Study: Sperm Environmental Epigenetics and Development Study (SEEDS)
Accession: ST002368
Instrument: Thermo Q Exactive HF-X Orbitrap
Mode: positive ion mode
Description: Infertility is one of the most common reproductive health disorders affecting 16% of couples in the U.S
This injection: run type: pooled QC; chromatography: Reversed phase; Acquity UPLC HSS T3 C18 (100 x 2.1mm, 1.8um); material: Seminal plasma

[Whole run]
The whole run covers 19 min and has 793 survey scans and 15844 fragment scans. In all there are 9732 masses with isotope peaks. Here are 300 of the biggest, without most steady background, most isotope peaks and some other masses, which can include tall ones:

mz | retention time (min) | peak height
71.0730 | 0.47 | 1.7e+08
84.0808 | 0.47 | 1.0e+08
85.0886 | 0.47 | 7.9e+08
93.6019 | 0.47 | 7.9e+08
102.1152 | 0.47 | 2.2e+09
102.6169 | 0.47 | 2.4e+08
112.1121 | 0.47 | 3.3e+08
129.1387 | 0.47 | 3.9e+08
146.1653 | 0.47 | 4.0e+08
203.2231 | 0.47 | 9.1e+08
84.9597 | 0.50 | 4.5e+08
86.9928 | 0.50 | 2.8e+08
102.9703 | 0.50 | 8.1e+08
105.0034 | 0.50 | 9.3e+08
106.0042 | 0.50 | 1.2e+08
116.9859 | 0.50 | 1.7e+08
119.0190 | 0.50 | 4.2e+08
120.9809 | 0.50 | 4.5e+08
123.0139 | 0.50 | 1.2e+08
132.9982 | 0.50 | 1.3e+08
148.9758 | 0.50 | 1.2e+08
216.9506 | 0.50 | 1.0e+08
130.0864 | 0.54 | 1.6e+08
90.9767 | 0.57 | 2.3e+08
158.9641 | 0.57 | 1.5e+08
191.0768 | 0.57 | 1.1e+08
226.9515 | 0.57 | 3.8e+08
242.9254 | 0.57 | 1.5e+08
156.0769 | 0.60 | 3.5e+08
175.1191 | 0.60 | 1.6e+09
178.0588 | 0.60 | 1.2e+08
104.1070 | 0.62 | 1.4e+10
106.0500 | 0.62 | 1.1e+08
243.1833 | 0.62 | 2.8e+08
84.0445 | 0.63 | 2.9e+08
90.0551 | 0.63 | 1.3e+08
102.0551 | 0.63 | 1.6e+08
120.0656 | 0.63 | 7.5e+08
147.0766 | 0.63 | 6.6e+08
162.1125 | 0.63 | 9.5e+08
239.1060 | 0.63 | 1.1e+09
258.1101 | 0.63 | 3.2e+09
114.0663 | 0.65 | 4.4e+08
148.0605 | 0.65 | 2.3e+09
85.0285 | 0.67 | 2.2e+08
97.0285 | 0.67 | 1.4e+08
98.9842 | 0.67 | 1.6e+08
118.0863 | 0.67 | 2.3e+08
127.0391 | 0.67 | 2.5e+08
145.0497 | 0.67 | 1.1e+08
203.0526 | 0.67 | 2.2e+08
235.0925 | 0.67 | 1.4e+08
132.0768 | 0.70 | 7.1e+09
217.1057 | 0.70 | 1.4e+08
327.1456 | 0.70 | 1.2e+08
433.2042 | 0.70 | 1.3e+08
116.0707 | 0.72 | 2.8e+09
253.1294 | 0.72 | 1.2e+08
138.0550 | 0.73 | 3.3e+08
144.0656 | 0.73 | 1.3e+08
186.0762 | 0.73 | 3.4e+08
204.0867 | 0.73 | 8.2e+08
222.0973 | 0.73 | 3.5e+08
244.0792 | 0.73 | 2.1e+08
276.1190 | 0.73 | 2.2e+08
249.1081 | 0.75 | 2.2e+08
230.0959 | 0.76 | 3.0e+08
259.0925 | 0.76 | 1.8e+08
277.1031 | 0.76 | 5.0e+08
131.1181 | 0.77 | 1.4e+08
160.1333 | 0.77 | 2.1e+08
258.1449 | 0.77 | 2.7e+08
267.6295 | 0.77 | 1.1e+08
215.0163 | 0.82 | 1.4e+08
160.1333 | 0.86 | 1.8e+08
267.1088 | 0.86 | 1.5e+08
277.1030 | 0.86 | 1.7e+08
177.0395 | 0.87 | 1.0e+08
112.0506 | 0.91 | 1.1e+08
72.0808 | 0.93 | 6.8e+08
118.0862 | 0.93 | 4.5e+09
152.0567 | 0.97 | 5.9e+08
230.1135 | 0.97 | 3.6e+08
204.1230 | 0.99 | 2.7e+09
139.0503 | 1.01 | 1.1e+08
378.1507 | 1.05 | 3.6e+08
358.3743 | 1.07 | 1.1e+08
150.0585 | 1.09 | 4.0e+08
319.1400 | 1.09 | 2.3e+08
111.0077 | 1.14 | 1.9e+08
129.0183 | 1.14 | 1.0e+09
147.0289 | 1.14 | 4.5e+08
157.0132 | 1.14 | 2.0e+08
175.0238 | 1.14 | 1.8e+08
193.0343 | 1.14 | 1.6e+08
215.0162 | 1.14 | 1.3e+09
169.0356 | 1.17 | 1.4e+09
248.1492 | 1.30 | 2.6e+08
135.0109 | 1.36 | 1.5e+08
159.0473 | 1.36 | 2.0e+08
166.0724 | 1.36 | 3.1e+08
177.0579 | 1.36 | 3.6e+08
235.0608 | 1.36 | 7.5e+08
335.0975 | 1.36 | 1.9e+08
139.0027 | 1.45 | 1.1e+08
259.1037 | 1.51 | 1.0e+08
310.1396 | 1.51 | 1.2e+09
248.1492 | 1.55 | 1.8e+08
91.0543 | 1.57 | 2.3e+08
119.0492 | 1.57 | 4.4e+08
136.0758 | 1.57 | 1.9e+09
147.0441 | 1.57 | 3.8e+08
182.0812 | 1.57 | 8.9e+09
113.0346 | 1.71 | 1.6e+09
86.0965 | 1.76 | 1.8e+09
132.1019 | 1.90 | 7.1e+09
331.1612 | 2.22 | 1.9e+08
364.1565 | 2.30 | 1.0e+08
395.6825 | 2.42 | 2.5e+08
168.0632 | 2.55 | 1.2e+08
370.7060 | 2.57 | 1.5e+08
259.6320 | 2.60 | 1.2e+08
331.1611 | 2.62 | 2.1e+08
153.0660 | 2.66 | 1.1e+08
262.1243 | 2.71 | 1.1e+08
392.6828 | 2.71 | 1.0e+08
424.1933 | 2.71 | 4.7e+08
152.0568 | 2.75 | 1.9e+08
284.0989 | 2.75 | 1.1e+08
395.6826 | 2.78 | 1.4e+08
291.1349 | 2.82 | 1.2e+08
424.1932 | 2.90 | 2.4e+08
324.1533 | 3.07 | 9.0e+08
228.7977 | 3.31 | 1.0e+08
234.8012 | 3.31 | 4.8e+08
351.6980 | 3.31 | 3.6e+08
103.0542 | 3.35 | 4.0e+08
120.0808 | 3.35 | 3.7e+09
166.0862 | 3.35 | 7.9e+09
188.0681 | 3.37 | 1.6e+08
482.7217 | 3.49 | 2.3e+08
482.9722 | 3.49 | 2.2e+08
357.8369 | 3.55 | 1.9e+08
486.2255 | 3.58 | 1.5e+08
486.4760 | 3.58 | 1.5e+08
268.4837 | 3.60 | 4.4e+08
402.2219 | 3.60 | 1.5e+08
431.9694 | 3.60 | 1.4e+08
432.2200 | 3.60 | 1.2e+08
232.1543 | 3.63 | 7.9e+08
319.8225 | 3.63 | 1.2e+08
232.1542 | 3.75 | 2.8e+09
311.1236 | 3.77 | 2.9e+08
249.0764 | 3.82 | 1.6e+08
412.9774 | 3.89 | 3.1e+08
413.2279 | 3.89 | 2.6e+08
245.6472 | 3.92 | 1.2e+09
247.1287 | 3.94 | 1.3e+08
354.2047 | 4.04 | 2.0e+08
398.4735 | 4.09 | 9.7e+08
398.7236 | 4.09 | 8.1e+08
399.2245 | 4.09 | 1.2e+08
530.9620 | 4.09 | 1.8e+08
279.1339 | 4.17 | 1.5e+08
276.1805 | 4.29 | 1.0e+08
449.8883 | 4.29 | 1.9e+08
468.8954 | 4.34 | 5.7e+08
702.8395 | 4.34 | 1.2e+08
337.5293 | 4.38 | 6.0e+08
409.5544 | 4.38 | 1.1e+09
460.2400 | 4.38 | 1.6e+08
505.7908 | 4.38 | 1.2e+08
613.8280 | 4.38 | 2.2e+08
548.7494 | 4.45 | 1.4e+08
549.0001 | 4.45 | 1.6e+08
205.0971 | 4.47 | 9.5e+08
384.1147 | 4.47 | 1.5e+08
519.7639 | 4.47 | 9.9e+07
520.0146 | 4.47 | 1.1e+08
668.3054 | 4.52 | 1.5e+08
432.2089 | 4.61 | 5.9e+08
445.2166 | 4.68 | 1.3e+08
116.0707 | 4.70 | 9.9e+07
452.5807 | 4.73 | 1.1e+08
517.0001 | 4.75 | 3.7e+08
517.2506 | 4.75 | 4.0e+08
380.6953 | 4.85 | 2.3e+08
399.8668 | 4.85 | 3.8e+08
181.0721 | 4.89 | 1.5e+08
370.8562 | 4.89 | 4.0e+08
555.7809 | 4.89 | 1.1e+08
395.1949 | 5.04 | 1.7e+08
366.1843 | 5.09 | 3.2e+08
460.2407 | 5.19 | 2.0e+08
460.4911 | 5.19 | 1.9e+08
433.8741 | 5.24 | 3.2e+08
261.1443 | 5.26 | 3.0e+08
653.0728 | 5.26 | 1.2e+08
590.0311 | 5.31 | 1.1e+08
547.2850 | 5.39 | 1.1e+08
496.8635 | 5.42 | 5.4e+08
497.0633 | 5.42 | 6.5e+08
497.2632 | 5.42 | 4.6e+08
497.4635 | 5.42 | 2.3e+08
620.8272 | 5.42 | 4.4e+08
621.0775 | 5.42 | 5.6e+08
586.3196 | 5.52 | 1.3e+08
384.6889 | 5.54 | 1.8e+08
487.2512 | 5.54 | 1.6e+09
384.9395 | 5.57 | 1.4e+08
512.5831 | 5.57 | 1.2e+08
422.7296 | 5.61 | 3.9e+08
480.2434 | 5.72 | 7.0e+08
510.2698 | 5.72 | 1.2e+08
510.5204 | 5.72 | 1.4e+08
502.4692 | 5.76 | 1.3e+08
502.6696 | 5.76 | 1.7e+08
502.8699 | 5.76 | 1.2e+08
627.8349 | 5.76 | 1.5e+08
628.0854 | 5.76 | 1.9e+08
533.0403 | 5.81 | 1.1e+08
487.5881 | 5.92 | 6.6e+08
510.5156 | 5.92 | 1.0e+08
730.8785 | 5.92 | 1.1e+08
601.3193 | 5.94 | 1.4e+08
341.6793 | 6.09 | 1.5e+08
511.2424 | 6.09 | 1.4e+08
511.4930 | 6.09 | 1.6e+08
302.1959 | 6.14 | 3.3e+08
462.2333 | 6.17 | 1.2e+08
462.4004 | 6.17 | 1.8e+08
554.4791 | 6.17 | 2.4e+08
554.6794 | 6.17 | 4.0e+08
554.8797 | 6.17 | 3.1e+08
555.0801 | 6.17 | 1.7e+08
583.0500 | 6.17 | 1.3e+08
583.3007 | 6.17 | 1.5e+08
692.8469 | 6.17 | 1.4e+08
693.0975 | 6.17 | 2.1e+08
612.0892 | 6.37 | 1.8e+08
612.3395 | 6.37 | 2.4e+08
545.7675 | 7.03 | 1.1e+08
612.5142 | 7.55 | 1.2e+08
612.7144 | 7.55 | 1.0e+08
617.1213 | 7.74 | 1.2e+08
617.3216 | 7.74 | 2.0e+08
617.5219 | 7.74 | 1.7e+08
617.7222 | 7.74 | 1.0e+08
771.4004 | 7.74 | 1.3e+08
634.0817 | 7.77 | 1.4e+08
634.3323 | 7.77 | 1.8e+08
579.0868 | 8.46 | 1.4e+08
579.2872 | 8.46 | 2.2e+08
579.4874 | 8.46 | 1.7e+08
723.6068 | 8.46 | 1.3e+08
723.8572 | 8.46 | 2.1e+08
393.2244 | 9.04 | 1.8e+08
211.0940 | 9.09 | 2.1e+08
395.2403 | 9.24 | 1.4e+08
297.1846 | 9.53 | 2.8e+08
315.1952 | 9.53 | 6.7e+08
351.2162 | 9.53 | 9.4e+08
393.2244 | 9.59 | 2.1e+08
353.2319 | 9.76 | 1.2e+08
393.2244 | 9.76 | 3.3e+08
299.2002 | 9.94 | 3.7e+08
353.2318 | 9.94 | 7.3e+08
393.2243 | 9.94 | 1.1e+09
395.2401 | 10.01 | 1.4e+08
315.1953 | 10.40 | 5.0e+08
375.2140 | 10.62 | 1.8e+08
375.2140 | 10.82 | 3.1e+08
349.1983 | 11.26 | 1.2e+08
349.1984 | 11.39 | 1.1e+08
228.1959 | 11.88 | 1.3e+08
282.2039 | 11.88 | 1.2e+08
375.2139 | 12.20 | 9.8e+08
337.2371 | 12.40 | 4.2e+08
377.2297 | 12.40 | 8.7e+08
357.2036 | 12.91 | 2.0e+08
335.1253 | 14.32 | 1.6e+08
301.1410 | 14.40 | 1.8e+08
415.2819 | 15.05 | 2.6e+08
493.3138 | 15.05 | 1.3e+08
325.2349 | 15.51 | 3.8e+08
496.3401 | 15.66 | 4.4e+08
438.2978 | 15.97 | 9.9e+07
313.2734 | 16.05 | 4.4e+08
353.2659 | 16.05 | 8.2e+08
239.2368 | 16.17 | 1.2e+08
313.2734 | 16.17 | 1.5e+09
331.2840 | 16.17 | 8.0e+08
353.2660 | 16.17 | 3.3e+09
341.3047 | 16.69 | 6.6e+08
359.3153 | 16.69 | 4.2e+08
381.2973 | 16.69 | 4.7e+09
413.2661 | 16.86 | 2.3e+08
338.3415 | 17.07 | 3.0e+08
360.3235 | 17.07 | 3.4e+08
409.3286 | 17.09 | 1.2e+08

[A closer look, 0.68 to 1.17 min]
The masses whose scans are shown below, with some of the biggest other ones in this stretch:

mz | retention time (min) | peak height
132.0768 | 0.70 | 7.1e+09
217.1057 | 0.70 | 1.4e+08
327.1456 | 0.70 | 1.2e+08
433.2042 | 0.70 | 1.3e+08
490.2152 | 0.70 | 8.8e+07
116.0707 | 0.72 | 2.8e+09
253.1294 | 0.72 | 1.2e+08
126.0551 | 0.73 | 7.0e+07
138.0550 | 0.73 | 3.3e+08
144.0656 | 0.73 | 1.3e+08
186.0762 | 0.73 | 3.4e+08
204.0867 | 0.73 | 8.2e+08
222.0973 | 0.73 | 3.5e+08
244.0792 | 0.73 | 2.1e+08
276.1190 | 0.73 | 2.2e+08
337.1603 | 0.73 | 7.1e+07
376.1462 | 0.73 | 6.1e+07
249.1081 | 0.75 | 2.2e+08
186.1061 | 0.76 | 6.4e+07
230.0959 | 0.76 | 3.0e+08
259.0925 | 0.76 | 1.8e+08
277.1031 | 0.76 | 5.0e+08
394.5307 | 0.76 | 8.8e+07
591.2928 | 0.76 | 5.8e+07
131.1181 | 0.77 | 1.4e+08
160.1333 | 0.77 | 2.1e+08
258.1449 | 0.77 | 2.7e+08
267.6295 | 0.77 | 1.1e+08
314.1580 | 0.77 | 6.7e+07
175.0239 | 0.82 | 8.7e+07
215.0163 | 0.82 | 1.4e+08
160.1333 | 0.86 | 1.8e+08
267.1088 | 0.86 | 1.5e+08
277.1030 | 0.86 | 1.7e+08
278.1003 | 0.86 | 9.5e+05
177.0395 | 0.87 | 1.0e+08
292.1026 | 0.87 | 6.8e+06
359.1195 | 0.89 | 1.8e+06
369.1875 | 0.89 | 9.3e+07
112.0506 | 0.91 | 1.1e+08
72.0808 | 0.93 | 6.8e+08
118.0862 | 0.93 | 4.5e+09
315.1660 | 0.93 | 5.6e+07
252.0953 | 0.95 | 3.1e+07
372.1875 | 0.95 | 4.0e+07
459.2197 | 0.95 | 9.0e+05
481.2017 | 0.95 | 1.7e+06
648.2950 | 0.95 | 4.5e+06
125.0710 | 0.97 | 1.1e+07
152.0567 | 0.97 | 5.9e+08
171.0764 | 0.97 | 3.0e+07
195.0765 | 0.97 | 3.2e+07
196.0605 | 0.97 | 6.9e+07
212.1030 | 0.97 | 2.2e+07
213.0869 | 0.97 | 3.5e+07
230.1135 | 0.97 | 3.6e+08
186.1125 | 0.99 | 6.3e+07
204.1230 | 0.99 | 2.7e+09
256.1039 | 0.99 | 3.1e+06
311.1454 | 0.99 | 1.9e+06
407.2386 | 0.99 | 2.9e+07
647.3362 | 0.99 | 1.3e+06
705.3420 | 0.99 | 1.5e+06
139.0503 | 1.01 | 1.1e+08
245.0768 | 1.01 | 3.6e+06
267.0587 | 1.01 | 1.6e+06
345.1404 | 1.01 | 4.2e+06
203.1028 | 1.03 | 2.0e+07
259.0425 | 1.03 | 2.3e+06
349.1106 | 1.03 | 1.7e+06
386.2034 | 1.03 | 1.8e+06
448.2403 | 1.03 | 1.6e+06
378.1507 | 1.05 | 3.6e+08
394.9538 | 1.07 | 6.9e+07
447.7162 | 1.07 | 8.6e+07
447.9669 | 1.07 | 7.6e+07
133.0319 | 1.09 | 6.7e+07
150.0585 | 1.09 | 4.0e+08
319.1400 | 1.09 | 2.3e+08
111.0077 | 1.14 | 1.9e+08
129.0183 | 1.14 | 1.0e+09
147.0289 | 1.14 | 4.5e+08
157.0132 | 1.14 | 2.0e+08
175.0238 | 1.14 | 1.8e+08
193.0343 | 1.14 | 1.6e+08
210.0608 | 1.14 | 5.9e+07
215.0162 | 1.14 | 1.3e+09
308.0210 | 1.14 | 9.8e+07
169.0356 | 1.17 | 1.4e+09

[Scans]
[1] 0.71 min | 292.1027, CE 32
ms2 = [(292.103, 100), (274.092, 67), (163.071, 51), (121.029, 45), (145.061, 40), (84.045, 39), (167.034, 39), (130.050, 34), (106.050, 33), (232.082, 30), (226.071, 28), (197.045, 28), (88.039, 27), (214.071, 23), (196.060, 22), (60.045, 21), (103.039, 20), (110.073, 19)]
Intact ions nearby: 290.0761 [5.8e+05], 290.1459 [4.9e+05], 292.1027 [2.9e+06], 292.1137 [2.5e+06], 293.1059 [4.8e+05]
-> Composition C11H18NO8+; not identified further. Estimated probability 0.99.
Annotated peaks:
292.103 precursor
274.092 C11H16NO7+ (H2O lost)
232.082 C9H14NO6+ (C2H4O2 lost)
226.071 C10H12NO5+
214.071 C9H12NO5+ (C2H6O3 lost)
197.045 C9H9O5+
196.060 C9H10NO4+
167.034 C8H7O4+
130.050 C5H8NO3+
121.029 C7H5O2+
106.050 C3H8NO3+
103.039 C4H7O3+
88.039 C3H6NO2+
84.045 C4H6NO+
60.045 C2H6NO+

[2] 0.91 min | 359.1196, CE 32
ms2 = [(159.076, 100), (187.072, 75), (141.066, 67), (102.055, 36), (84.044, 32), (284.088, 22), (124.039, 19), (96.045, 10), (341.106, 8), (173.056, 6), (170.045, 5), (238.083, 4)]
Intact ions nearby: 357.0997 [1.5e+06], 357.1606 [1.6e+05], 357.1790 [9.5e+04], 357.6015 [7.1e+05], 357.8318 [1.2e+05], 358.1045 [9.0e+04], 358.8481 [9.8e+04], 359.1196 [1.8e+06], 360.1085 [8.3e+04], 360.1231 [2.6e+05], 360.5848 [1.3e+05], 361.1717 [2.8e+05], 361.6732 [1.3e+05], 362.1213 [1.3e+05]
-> Composition C13H19N4O8+; not identified further. Estimated probability 0.94.
Candidates for C13H20N4O9 [M+H-H2O]+, with the chance of each:
15% NCC(=O)NC(CCC(=O)O)C(=O)NC(CC(=O)O)C(=O)NCC(=O)O (in silico)
85% not listed
Annotated peaks:
284.088 C11H14N3O6+ (C2H5NO2 lost)
238.083 C10H12N3O4+
187.072 C7H11N2O4+
173.056 C6H9N2O4+
170.045 C7H8NO4+
159.076 C6H11N2O3+
141.066 C6H9N2O2+
124.039 C6H6NO2+
102.055 C4H8NO2+
96.045 C5H6NO+
84.044 C4H6NO+

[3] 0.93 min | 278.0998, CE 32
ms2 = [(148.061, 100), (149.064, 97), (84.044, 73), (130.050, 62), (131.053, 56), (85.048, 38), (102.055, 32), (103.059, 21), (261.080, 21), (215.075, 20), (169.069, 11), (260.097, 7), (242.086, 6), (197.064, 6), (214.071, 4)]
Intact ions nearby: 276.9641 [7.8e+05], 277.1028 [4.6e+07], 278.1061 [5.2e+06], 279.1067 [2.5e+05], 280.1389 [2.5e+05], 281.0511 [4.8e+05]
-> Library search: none. No confident formula. Small ions: 148.061 C5H10NO4+, 130.050 C5H8NO3+, 102.055 C4H8NO2+, 84.044 C4H6NO+. Possible markers: 84.044 (glutamate or glutamine fragment). The spectrum may be mixed.

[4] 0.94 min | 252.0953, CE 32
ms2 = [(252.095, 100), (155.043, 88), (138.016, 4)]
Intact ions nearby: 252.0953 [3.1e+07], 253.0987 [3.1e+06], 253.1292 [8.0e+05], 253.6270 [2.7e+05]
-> Likely prolylasparagine, NC(=O)CC(NC(=O)C1CCCN1)C(=O)O or a close isomer (C9H15N3O4, [M+Na]+). Estimated probability 0.75.
Annotated peaks:
252.095 precursor
155.043 C4H8N2NaO3+ (C5H7NO lost)
138.016 C4H5NNaO3+

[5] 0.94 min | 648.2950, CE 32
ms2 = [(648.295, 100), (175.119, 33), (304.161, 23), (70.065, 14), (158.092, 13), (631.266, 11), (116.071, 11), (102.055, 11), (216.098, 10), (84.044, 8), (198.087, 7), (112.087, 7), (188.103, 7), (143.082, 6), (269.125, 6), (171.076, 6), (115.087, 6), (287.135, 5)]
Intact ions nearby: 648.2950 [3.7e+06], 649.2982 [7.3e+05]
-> C24H42N9O12+; most likely C24H41N9O12 as [M+H]+. No structure assigned. Estimated probability 0.99.
Candidates for C24H41N9O12 [M+H]+, with the chance of each:
13% CC(O)C(NC(=O)C(N)CC(N)=O)C(=O)NC(CCC(=O)O)C(=O)NC(CCC(=O)O)C(=O)NC(CCCNC(=N)N)C(=O)O (in silico)
87% not listed
Annotated peaks:
648.295 precursor
304.161 C11H22N5O5+
216.098 C8H14N3O4+
198.087 C8H12N3O3+
188.103 C7H14N3O3+
175.119 C6H15N4O2+
171.076 C7H11N2O3+
158.092 C6H12N3O2+
143.082 C6H11N2O2+
116.071 C5H10NO2+
115.087 C5H11N2O+
112.087 C5H10N3+
102.055 C4H8NO2+
84.044 C4H6NO+
70.065 C4H8N+

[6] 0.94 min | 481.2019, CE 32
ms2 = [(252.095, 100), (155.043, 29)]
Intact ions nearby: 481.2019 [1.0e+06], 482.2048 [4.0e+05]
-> Comes out with scan 4, and the two masses fit one molecule, C9H15N3O4, as [M+Na]+ there and [2M+Na]+ here. That would make the ion C18H30N6NaO8+.
Annotated peaks:
252.095 C9H15N3NaO4+
155.043 C4H8N2NaO3+

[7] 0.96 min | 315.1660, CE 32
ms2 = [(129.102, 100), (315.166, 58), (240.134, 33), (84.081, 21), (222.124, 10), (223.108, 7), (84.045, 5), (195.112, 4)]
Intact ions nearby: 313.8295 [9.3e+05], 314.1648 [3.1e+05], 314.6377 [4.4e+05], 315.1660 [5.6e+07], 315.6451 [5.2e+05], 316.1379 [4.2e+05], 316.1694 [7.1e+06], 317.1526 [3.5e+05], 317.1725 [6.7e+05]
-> Composition C13H23N4O5+; not identified further. Estimated probability 0.94.
Annotated peaks:
315.166 precursor
240.134 C11H18N3O3+ (C2H5NO2 lost)
223.108 C11H15N2O3+ (C2H8N2O2 lost)
222.124 C11H16N3O2+ (C2H7NO3 lost)
195.112 C10H15N2O2+
129.102 C6H13N2O+
84.081 C5H10N+
84.045 C4H6NO+

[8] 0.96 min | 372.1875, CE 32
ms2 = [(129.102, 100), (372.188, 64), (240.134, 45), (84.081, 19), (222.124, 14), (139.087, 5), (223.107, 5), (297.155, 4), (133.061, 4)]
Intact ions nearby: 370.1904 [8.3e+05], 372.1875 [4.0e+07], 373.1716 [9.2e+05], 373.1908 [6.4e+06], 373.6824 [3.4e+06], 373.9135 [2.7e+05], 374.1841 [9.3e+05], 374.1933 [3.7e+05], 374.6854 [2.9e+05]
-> C15H26N5O6+; most likely C15H25N5O6 as [M+H]+. No structure assigned. Estimated probability 0.97. Class: Polypeptides.
Candidates for C15H25N5O6 [M+H]+, with the chance of each:
20% NCCCCC(NC(=O)C1CCC(=O)N1)C(=O)NCC(=O)NCC(=O)O (in silico)
80% not listed
Annotated peaks:
372.188 precursor
297.155 C13H21N4O4+ (C2H5NO2 lost)
240.134 C11H18N3O3+
222.124 C11H16N3O2+
139.087 C7H11N2O+
133.061 C4H9N2O3+
129.102 C6H13N2O+
84.081 C5H10N+

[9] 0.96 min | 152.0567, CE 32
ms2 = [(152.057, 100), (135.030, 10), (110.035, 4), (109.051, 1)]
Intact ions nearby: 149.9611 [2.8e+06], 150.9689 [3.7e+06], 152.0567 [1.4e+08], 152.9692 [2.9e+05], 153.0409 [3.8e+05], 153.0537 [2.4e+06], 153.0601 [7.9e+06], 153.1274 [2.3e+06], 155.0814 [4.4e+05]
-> Composition C5H6N5O+; not identified further. Estimated probability 1.00. Class: Imidazopyrimidines.
Annotated peaks:
152.057 precursor
135.030 C5H3N4O+ (NH3 lost)
110.035 C4H4N3O+ (CH2N2 lost)
109.051 C4H5N4+ (HNCO lost)

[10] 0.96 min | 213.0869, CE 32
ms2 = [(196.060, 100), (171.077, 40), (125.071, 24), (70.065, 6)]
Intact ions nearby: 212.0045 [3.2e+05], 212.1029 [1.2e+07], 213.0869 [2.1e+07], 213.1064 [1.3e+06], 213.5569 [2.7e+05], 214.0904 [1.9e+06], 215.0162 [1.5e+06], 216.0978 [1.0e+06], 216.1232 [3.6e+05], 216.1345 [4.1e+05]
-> Composition C9H13N2O4+; not identified further. Estimated probability 0.99.
Annotated peaks:
196.060 C9H10NO4+ (NH3 lost)
171.077 C7H11N2O3+ (C2H2O lost)
125.071 C6H9N2O+ (C3H4O3 lost)
70.065 C4H8N+

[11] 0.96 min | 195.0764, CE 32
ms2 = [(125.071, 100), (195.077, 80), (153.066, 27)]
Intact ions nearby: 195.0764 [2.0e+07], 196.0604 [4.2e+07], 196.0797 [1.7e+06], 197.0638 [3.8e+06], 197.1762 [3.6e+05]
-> Composition C9H11N2O3+; not identified further. May be an in-source fragment. Estimated probability 1.00.
Annotated peaks:
195.077 precursor
153.066 C7H9N2O2+ (C2H2O lost)
125.071 C6H9N2O+ (C3H2O2 lost)

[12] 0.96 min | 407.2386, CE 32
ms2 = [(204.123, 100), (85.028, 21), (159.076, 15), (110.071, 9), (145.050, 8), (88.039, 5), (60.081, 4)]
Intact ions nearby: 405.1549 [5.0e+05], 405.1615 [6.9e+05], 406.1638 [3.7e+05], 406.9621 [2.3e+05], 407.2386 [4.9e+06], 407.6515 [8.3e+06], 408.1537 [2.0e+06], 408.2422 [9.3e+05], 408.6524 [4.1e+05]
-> Composition C18H35N2O8+; not identified further. Estimated probability 0.97.
Annotated peaks:
204.123 C9H18NO4+
159.076 C6H11N2O3+
145.050 C6H9O4+
88.039 C3H6NO2+
85.028 C4H5O2+
60.081 C3H10N+

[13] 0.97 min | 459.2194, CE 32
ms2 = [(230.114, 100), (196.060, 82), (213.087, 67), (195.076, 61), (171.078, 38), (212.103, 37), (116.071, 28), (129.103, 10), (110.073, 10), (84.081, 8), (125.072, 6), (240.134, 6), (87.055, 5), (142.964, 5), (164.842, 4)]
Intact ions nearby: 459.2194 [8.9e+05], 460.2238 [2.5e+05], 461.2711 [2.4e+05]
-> Comes out with scan 4, and together they fit one molecule, C9H15N3O4, as [M+Na]+ there and [2M+H]+ here. That would make the ion C18H31N6O8+.
Annotated peaks:
240.134 C11H18N3O3+
230.114 C9H16N3O4+
213.087 C9H13N2O4+
212.103 C9H14N3O3+
196.060 C9H10NO4+
195.076 C9H11N2O3+
129.103 C6H13N2O+
116.071 C5H10NO2+
87.055 C3H7N2O+
84.081 C5H10N+

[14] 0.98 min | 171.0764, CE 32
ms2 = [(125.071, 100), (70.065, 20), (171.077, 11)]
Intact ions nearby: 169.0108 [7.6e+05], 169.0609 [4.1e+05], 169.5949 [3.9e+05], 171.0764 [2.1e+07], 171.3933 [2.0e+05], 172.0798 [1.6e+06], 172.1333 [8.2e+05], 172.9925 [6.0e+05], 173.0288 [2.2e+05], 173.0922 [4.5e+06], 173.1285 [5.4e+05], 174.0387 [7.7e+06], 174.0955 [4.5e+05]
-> Comes out with scan 10, which has this ion among its fragments, so it may be a piece broken off in the ion source. Without that clue: Composition C7H11N2O3+; not identified further. Estimated probability 1.00. Class: Carboxylic acids and derivatives.
Annotated peaks:
171.077 precursor
125.071 C6H9N2O+ (CH2O2 lost)
70.065 C4H8N+

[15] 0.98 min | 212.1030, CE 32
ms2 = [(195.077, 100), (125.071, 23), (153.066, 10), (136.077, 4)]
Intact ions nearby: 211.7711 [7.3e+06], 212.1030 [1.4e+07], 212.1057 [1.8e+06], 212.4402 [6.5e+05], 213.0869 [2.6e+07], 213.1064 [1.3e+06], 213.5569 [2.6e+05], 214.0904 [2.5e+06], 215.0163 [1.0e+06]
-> Composition C9H14N3O3+; not identified further. Estimated probability 1.00.
Annotated peaks:
195.077 C9H11N2O3+ (NH3 lost)
153.066 C7H9N2O2+ (C2H5NO lost)
136.077 C8H10NO+ (CH4N2O2 lost)
125.071 C6H9N2O+ (C3H5NO2 lost)

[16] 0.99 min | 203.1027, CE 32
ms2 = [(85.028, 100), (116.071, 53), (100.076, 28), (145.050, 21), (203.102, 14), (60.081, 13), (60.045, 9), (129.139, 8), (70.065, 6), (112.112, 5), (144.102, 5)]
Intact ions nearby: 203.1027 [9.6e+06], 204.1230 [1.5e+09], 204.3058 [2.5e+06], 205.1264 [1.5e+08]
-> Composition C8H15N2O4+; not identified further. Estimated probability 1.00. Class: Carboxylic acids and derivatives.
Annotated peaks:
203.102 precursor
145.050 C6H9O4+ (C2H6N2 lost)
144.102 C7H14NO2+ (CHNO2 lost)
116.071 C5H10NO2+ (C3H5NO2 lost)
112.112 C7H14N+ (CHNO4 lost)
100.076 C5H10NO+
85.028 C4H5O2+
70.065 C4H8N+
60.081 C3H10N+
60.045 C2H6NO+

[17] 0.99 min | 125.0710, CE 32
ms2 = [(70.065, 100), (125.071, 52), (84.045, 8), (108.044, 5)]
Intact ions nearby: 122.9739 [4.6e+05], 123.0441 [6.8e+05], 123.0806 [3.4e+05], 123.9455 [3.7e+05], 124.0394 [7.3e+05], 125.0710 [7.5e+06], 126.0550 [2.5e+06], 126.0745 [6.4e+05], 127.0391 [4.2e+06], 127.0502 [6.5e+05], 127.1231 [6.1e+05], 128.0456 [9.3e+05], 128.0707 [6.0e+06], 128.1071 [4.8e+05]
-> Elutes with scan 10, which has this ion among its fragments, so it may be a piece formed before the scan. Going by this scan only: Composition C6H9N2O+; not identified further. May be an in-source fragment. Estimated probability 0.99.
Annotated peaks:
125.071 precursor
108.044 C6H6NO+ (NH3 lost)
84.045 C4H6NO+ (C2H3N lost)
70.065 C4H8N+ (C2HNO lost)

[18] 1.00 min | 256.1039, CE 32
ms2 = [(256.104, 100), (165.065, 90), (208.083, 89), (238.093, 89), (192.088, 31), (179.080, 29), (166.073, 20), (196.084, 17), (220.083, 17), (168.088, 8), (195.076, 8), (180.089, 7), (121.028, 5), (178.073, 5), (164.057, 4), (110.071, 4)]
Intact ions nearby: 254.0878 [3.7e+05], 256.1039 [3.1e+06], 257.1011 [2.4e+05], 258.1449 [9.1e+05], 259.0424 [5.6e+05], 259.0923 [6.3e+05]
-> C9H14N5O4+; most likely C9H13N5O4 as [M+H]+. No structure assigned. Estimated probability 1.00. Class: Pteridines and derivatives.
Candidates for C9H13N5O4 [M+H]+, with the chance of each:
20% 7,8-Dihydroneopterin, N=c1nc(O)c2c([nH]1)NCC(C(O)C(O)CO)=N2
6% Nc1nc2c(c(=O)[nH]1)NCC(C(O)C(O)CO)=N2
74% not listed
Annotated peaks:
256.104 precursor
238.093 C9H12N5O3+ (H2O lost)
220.083 C9H10N5O2+ (2 H2O lost)
208.083 C8H10N5O2+ (CH4O2 lost)
192.088 C8H10N5O+ (CH2O2 + H2O lost)
180.089 C7H10N5O+ (C2H4O3 lost)
179.080 C7H9N5O+•
178.073 C7H8N5O+ (C2H6O3 lost)
168.088 C6H10N5O+ (C3H4O3 lost)
166.073 C6H8N5O+ (C3H6O3 lost)
165.065 C6H7N5O+•
164.057 C6H6N5O+ (C3H8O3 lost)
110.071 C5H8N3+

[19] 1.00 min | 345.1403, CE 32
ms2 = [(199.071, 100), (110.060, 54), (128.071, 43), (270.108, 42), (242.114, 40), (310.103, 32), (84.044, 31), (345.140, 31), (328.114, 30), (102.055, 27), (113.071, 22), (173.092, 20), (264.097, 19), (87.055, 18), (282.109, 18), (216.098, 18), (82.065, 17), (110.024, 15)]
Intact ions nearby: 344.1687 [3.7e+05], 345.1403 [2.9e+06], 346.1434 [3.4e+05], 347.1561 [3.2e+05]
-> Composition C13H21N4O7+; not identified further. Estimated probability 0.93.
Annotated peaks:
345.140 precursor
328.114 C13H18N3O7+ (NH3 lost)
310.103 C13H16N3O6+ (H2O + NH3 lost)
282.109 C12H16N3O5+ (CH5NO2 lost)
270.108 C11H16N3O5+ (C2H5NO2 lost)
264.097 C12H14N3O4+
242.114 C10H16N3O4+
216.098 C8H14N3O4+
199.071 C8H11N2O4+
173.092 C7H13N2O3+
128.071 C6H10NO2+
113.071 C5H9N2O+
110.060 C6H8NO+
110.024 C5H4NO2+
102.055 C4H8NO2+
87.055 C3H7N2O+
84.044 C4H6NO+
82.065 C5H8N+

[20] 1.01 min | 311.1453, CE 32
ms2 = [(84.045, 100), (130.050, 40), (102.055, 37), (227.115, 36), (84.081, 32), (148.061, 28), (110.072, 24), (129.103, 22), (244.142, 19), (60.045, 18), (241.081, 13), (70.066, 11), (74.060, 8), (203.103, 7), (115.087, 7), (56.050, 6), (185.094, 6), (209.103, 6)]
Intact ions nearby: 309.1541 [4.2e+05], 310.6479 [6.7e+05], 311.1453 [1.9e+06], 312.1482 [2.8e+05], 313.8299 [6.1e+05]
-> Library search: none. No confident formula. Small ions: 130.050 C5H8NO3+, 129.103 C6H13N2O+, 115.087 C5H11N2O+, 110.072 C5H8N3+, 102.055 C4H8NO2+, 84.081 C5H10N+, 84.045 C4H6NO+, 74.060 C3H8NO+, 70.066 C4H8N+, 60.045 C2H6NO+, 56.050 C3H6N+. Possible markers: 110.072 (histidine immonium), 84.081 (lysine or pipecolate immonium), 84.045 (glutamate or glutamine fragment).

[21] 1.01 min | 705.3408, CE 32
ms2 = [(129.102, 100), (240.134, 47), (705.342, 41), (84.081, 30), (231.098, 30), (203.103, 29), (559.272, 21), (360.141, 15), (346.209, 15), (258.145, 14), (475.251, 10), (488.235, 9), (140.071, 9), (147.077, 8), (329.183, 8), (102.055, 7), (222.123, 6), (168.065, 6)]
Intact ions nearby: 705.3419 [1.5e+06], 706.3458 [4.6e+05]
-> C28H49N8O13+; most likely C28H48N8O13 as [M+H]+. No structure assigned. Estimated probability 0.99.
Annotated peaks:
705.342 precursor
559.272 C23H39N6O10+
346.209 C14H28N5O5+
258.145 C11H20N3O4+
240.134 C11H18N3O3+
231.098 C9H15N2O5+
222.123 C11H16N3O2+
203.103 C8H15N2O4+
168.065 C8H10NO3+
147.077 C5H11N2O3+
140.071 C7H10NO2+
129.102 C6H13N2O+
102.055 C4H8NO2+
84.081 C5H10N+

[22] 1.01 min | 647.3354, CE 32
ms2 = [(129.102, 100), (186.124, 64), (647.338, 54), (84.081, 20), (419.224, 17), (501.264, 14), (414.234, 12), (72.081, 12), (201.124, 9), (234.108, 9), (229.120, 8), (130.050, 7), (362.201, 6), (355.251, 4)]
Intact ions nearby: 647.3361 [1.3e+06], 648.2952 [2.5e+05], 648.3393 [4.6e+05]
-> C26H47N8O11+; most likely C26H46N8O11 as [M+H]+. No structure assigned. Estimated probability 0.99. Class: Carboxylic acids and derivatives.
Annotated peaks:
647.338 precursor
501.264 C16H37N8O10+
234.108 C8H16N3O5+
229.120 C11H13N6+
201.124 C9H17N2O3+
186.124 C8H16N3O2+
130.050 C5H8NO3+
129.102 C6H13N2O+
84.081 C5H10N+
72.081 C4H10N+

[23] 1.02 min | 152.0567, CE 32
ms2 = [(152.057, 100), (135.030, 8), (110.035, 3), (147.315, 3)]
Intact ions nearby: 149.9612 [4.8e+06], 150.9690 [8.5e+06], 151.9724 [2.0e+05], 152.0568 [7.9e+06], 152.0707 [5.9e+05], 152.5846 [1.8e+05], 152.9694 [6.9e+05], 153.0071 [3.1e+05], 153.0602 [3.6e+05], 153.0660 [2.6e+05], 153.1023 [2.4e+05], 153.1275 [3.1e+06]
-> Composition C5H6N5O+; not identified further. Estimated probability 1.00. Class: Imidazopyrimidines.
Annotated peaks:
152.057 precursor
135.030 C5H3N4O+ (NH3 lost)
110.035 C4H4N3O+ (CH2N2 lost)

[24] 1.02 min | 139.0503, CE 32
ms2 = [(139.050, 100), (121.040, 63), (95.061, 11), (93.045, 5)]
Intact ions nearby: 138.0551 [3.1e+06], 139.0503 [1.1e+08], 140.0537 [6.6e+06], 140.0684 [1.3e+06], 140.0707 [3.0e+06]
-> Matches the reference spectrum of Urocanic acid. Formula C6H6N2O2, ion [M+H]+, structure O=C(O)C=Cc1cnc[nH]1. Isomers are not excluded. (Organoheterocyclic compounds / Azoles).
Annotated peaks:
139.050 precursor
121.040 C6H5N2O+ (H2O lost)
95.061 C5H7N2+ (CO2 lost)
93.045 C5H5N2+ (CH2O2 lost)

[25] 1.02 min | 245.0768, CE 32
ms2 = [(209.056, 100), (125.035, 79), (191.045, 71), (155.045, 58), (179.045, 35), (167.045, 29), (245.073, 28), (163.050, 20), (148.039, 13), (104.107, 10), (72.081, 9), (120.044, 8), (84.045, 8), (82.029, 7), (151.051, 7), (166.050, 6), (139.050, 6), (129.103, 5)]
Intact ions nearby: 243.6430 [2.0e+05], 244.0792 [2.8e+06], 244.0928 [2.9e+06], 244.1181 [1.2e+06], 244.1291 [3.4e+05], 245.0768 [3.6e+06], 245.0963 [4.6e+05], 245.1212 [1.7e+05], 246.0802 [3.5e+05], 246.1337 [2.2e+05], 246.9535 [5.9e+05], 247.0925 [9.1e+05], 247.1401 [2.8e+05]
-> Level 2: Pseudouridine | C9H12N2O6 | [M+H]+ | O=c1[nH]cc(C2OC(CO)C(O)C2O)c(=O)[nH]1 Isomers are not excluded.
Annotated peaks:
209.056 C9H9N2O4+ (2 H2O lost)
191.045 C9H7N2O3+ (3 H2O lost)
179.045 C8H7N2O3+
167.045 C7H7N2O3+ (C2H6O3 lost)
166.050 C8H8NO3+ (CH5NO3 lost)
163.050 C8H7N2O2+
155.045 C6H7N2O3+ (C3H6O3 lost)
151.051 C7H7N2O2+ (C2H6O4 lost)
148.039 C8H6NO2+
139.050 C6H7N2O2+
125.035 C5H5N2O2+
120.044 C7H6NO+
84.045 C4H6NO+
82.029 C4H4NO+

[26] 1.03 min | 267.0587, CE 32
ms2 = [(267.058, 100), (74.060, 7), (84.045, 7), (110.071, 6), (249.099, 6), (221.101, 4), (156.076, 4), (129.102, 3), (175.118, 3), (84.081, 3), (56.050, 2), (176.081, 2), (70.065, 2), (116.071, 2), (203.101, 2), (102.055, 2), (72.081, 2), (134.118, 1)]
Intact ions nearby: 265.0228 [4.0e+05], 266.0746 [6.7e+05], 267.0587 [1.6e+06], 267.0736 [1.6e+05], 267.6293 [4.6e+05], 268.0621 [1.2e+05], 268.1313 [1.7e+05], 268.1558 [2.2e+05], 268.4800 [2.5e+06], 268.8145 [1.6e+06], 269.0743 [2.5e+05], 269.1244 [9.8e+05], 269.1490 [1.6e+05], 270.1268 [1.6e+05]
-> Appears at about the same time as scan 25, and the two masses fit one molecule, C9H12N2O6, as [M+H]+ there and [M+Na]+ here. So this ion is probably C9H12N2NaO6+.

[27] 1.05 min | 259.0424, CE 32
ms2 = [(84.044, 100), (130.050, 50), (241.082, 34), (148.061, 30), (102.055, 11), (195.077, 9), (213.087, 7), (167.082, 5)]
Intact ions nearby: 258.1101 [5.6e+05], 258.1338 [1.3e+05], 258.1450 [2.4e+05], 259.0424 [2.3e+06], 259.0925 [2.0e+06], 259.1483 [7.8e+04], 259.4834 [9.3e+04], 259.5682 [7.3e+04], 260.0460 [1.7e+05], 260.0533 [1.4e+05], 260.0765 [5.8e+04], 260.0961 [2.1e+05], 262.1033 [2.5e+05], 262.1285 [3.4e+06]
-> Tentative composition C8H12NaO8+. The call may need more than this one scan. Some main peaks are unassigned, so the spectrum may be mixed.

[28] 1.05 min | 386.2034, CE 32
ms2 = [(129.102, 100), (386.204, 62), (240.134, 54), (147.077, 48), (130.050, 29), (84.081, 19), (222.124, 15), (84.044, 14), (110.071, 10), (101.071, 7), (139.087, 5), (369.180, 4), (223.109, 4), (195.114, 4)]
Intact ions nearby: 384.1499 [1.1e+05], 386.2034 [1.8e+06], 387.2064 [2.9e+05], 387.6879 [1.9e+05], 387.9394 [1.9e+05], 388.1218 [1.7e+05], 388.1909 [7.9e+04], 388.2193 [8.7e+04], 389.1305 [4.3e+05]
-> C16H28N5O6+; most likely C16H27N5O6 as [M+H]+. No structure assigned. Estimated probability 0.81. Class: Polypeptides.
Candidates, with the chance of each:
19% NCCCCC(NC(=O)C1CCC(=O)N1)C(=O)NC(CCC(N)=O)C(=O)O as [M+H]+ (in silico)
4% Glu-Lys-Gln, NCCCCC(NC(=O)C(N)CCC(=O)O)C(=O)NC(CCC(N)=O)C(=O)O as [M+H-H2O]+
77% not listed
Annotated peaks:
386.204 precursor
240.134 C11H18N3O3+
222.124 C11H16N3O2+
147.077 C5H11N2O3+
139.087 C7H11N2O+
130.050 C5H8NO3+
129.102 C6H13N2O+
110.071 C5H8N3+
101.071 C4H9N2O+
84.081 C5H10N+
84.044 C4H6NO+

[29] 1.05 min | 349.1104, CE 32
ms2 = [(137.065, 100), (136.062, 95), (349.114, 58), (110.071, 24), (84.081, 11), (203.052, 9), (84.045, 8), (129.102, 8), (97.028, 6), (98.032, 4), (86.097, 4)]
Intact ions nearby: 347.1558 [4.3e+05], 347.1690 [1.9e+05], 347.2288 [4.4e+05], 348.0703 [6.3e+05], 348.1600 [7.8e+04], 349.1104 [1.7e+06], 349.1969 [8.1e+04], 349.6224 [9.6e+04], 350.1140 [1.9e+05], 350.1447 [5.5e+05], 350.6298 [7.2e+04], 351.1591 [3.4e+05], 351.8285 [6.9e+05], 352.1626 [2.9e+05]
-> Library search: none. No confident formula. Small ions: 136.062 C5H6N5+, 129.102 C6H13N2O+, 110.071 C5H8N3+, 97.028 C5H5O2+, 84.081 C5H10N+, 84.045 C4H6NO+. Possible markers: 136.062 (protonated adenine), 110.071 (histidine immonium).

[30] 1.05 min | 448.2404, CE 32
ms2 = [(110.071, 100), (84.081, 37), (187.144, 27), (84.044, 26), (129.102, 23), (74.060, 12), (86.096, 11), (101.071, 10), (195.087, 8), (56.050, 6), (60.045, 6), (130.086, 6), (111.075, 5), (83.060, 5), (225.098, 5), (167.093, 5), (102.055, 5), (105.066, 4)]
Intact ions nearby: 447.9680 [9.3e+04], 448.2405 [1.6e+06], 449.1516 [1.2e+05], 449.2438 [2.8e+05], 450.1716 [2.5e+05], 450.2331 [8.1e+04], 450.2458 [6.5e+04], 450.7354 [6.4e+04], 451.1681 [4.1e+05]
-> C18H34N5O8+; most likely C18H33N5O8 as [M+H]+. No structure assigned. Estimated probability 0.93. Class: Polypeptides. This scan alone may not settle the call.
Candidates for C18H33N5O8 [M+H]+, with the chance of each:
14% CC(C)C(NC(=O)C(N)CC(=O)O)C(=O)NC(CO)C(=O)NC(CCCCN)C(=O)O (in silico)
86% not listed
Annotated peaks:
187.144 C9H19N2O2+
167.093 C7H11N4O+
130.086 C6H12NO2+
129.102 C6H13N2O+
110.071 C5H8N3+
105.066 C3H9N2O2+
102.055 C4H8NO2+
101.071 C4H9N2O+
86.096 C5H12N+
84.081 C5H10N+
84.044 C4H6NO+
83.060 C4H7N2+
74.060 C3H8NO+
60.045 C2H6NO+
56.050 C3H6N+

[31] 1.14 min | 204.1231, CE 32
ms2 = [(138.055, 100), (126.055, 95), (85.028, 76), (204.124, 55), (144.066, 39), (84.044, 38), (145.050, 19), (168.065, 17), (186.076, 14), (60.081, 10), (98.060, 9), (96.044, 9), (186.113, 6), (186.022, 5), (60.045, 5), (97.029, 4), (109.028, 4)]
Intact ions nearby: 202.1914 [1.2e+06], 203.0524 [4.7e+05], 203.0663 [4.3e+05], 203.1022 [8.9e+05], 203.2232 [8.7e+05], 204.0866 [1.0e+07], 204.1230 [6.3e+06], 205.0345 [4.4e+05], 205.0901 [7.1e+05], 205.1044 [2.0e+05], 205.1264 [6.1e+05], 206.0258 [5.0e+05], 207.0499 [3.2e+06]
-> Composition C9H18NO4+; not identified further. May be an in-source fragment. Estimated probability 1.00.
Annotated peaks:
204.124 precursor
186.113 C9H16NO3+ (H2O lost)
145.050 C6H9O4+ (C3H9N lost)
144.066 C6H10NO3+ (C3H8O lost)
138.055 C7H8NO2+
126.055 C6H8NO2+
109.028 C6H5O2+
98.060 C5H8NO+
97.029 C5H5O2+
96.044 C5H6NO+
85.028 C4H5O2+
84.044 C4H6NO+
60.081 C3H10N+
60.045 C2H6NO+

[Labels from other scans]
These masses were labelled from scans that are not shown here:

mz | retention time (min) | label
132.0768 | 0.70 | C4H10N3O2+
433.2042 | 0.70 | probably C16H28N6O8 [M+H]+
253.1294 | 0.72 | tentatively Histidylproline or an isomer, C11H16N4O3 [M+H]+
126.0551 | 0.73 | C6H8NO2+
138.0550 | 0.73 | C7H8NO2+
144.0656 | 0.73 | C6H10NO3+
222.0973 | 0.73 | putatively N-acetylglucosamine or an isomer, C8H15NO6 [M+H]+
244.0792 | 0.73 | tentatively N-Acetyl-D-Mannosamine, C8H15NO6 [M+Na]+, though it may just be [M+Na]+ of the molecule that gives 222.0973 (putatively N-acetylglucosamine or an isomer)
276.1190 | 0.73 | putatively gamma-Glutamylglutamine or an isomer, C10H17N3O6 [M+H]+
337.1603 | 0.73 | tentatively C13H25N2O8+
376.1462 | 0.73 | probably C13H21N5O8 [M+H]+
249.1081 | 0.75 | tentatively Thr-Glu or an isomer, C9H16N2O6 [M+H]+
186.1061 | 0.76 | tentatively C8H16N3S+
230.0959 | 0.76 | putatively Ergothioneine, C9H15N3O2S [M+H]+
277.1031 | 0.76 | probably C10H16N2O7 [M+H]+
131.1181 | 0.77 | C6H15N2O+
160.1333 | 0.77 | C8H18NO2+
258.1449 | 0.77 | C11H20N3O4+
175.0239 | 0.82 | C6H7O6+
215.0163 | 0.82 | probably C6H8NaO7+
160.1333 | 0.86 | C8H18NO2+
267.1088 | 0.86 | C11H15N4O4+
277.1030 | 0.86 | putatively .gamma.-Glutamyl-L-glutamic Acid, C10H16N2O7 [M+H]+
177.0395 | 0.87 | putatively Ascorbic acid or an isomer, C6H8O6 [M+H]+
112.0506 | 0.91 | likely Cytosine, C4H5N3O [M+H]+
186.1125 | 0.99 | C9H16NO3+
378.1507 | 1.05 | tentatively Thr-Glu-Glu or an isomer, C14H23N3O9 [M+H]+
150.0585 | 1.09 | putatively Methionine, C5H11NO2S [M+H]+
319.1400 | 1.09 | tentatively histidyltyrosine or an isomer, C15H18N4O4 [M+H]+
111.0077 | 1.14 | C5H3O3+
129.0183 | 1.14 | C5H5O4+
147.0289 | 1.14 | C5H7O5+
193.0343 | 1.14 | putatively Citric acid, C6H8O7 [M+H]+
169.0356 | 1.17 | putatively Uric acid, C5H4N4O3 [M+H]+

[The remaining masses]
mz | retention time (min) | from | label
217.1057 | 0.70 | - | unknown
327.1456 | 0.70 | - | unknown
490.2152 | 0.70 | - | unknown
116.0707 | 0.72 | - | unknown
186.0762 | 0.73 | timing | probably [M+H-2H2O]+ of the molecule that gives 222.0973 (putatively N-acetylglucosamine or an isomer)
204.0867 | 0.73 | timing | probably [M+H-H2O]+ of the molecule that gives 222.0973 (putatively N-acetylglucosamine or an isomer)
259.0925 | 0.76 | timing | probably [M+H-H2O]+ of the molecule that gives 277.1031 (C10H16N2O7)
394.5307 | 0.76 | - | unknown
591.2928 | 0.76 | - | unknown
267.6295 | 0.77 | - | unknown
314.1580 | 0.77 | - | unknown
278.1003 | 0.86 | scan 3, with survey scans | probably an isotope peak of 277.1030
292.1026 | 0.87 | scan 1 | C11H18NO8+
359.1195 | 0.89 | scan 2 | C13H19N4O8+
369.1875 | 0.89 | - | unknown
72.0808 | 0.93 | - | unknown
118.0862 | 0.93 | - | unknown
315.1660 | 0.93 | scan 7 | C13H23N4O5+
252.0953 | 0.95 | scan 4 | likely prolylasparagine or an isomer, C9H15N3O4 [M+Na]+
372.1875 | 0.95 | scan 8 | probably C15H25N5O6 [M+H]+
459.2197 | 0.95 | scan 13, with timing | probably [2M+H]+ of the molecule that gives 252.0953 (likely prolylasparagine or an isomer)
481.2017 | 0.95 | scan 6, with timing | probably [2M+Na]+ of the molecule that gives 252.0953 (likely prolylasparagine or an isomer)
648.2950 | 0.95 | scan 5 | probably C24H41N9O12 [M+H]+
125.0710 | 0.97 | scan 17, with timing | C6H9N2O+, probably an in-source fragment of the molecule that gives 213.0869 (C9H12N2O4)
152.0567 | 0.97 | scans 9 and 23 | C5H6N5O+
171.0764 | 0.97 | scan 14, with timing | C7H11N2O3+, probably an in-source fragment of the molecule that gives 213.0869 (C9H12N2O4)
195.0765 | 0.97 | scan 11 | C9H11N2O3+
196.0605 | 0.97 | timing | probably [M+H-NH3]+ of the molecule that gives 213.0869 (C9H12N2O4)
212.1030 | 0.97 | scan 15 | C9H14N3O3+
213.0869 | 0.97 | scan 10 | C9H13N2O4+, which with 196.0605, 125.0710 and 171.0764 fits [M+H]+ of C9H12N2O4
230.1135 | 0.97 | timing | probably [M+H]+ of the molecule that gives 252.0953 (likely prolylasparagine or an isomer)
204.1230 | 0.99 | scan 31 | C9H18NO4+
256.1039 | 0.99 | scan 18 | probably C9H13N5O4 [M+H]+
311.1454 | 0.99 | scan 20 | unknown
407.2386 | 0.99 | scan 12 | C18H35N2O8+
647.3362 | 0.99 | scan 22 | probably C26H46N8O11 [M+H]+
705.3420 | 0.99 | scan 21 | probably C28H48N8O13 [M+H]+
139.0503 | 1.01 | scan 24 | putatively Urocanic acid, C6H6N2O2 [M+H]+
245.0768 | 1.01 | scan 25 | putatively Pseudouridine, C9H12N2O6 [M+H]+
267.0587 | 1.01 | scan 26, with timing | probably [M+Na]+ of the molecule that gives 245.0768 (putatively Pseudouridine)
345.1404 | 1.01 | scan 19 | C13H21N4O7+
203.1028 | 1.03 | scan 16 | C8H15N2O4+
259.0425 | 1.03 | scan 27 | tentatively C8H12NaO8+ (the spectrum may be mixed)
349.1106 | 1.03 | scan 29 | unknown
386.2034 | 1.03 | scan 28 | probably C16H27N5O6 [M+H]+
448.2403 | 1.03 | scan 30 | probably C18H33N5O8 [M+H]+
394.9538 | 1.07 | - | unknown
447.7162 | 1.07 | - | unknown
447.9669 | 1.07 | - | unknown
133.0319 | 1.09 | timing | probably [M+H-NH3]+ of the molecule that gives 150.0585 (putatively Methionine)
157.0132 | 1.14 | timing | probably [M+H-2H2O]+ of the molecule that gives 193.0343 (putatively Citric acid)
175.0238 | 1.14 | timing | probably [M+H-H2O]+ of the molecule that gives 193.0343 (putatively Citric acid)
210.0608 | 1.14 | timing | probably [M+NH4]+ of the molecule that gives 193.0343 (putatively Citric acid)
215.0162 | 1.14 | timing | probably [M+Na]+ of the molecule that gives 193.0343 (putatively Citric acid)
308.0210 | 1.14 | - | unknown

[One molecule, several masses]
- At 0.73 min, 3 masses probably come from one molecule, putatively N-acetylglucosamine or an isomer (C8H15NO6): 222.0973 [M+H]+, 204.0867 [M+H-H2O]+ and 186.0762 [M+H-2H2O]+.
- At 0.76 min, 2 masses probably come from one molecule, C10H16N2O7: 277.1031 [M+H]+ and 259.0925 [M+H-H2O]+.
- At 0.95 min, 4 masses probably come from one molecule, likely prolylasparagine or an isomer (C9H15N3O4): 252.0953 [M+Na]+, 230.1135 [M+H]+, 459.2197 [2M+H]+ and 481.2017 [2M+Na]+.
- At 0.97 min, 4 masses probably come from one molecule, C9H12N2O4: 213.0869 [M+H]+, 196.0605 [M+H-NH3]+, 125.0710 fragment and 171.0764 fragment.
- At 1.01 min, 2 masses probably come from one molecule, putatively Pseudouridine (C9H12N2O6): 245.0768 [M+H]+ and 267.0587 [M+Na]+.
- At 1.09 min, 2 masses probably come from one molecule, putatively Methionine (C5H11NO2S): 150.0585 [M+H]+ and 133.0319 [M+H-NH3]+.
- At 1.14 min, 5 masses probably come from one molecule, putatively Citric acid (C6H8O7): 193.0343 [M+H]+, 215.0162 [M+Na]+, 210.0608 [M+NH4]+, 175.0238 [M+H-H2O]+ and 157.0132 [M+H-2H2O]+.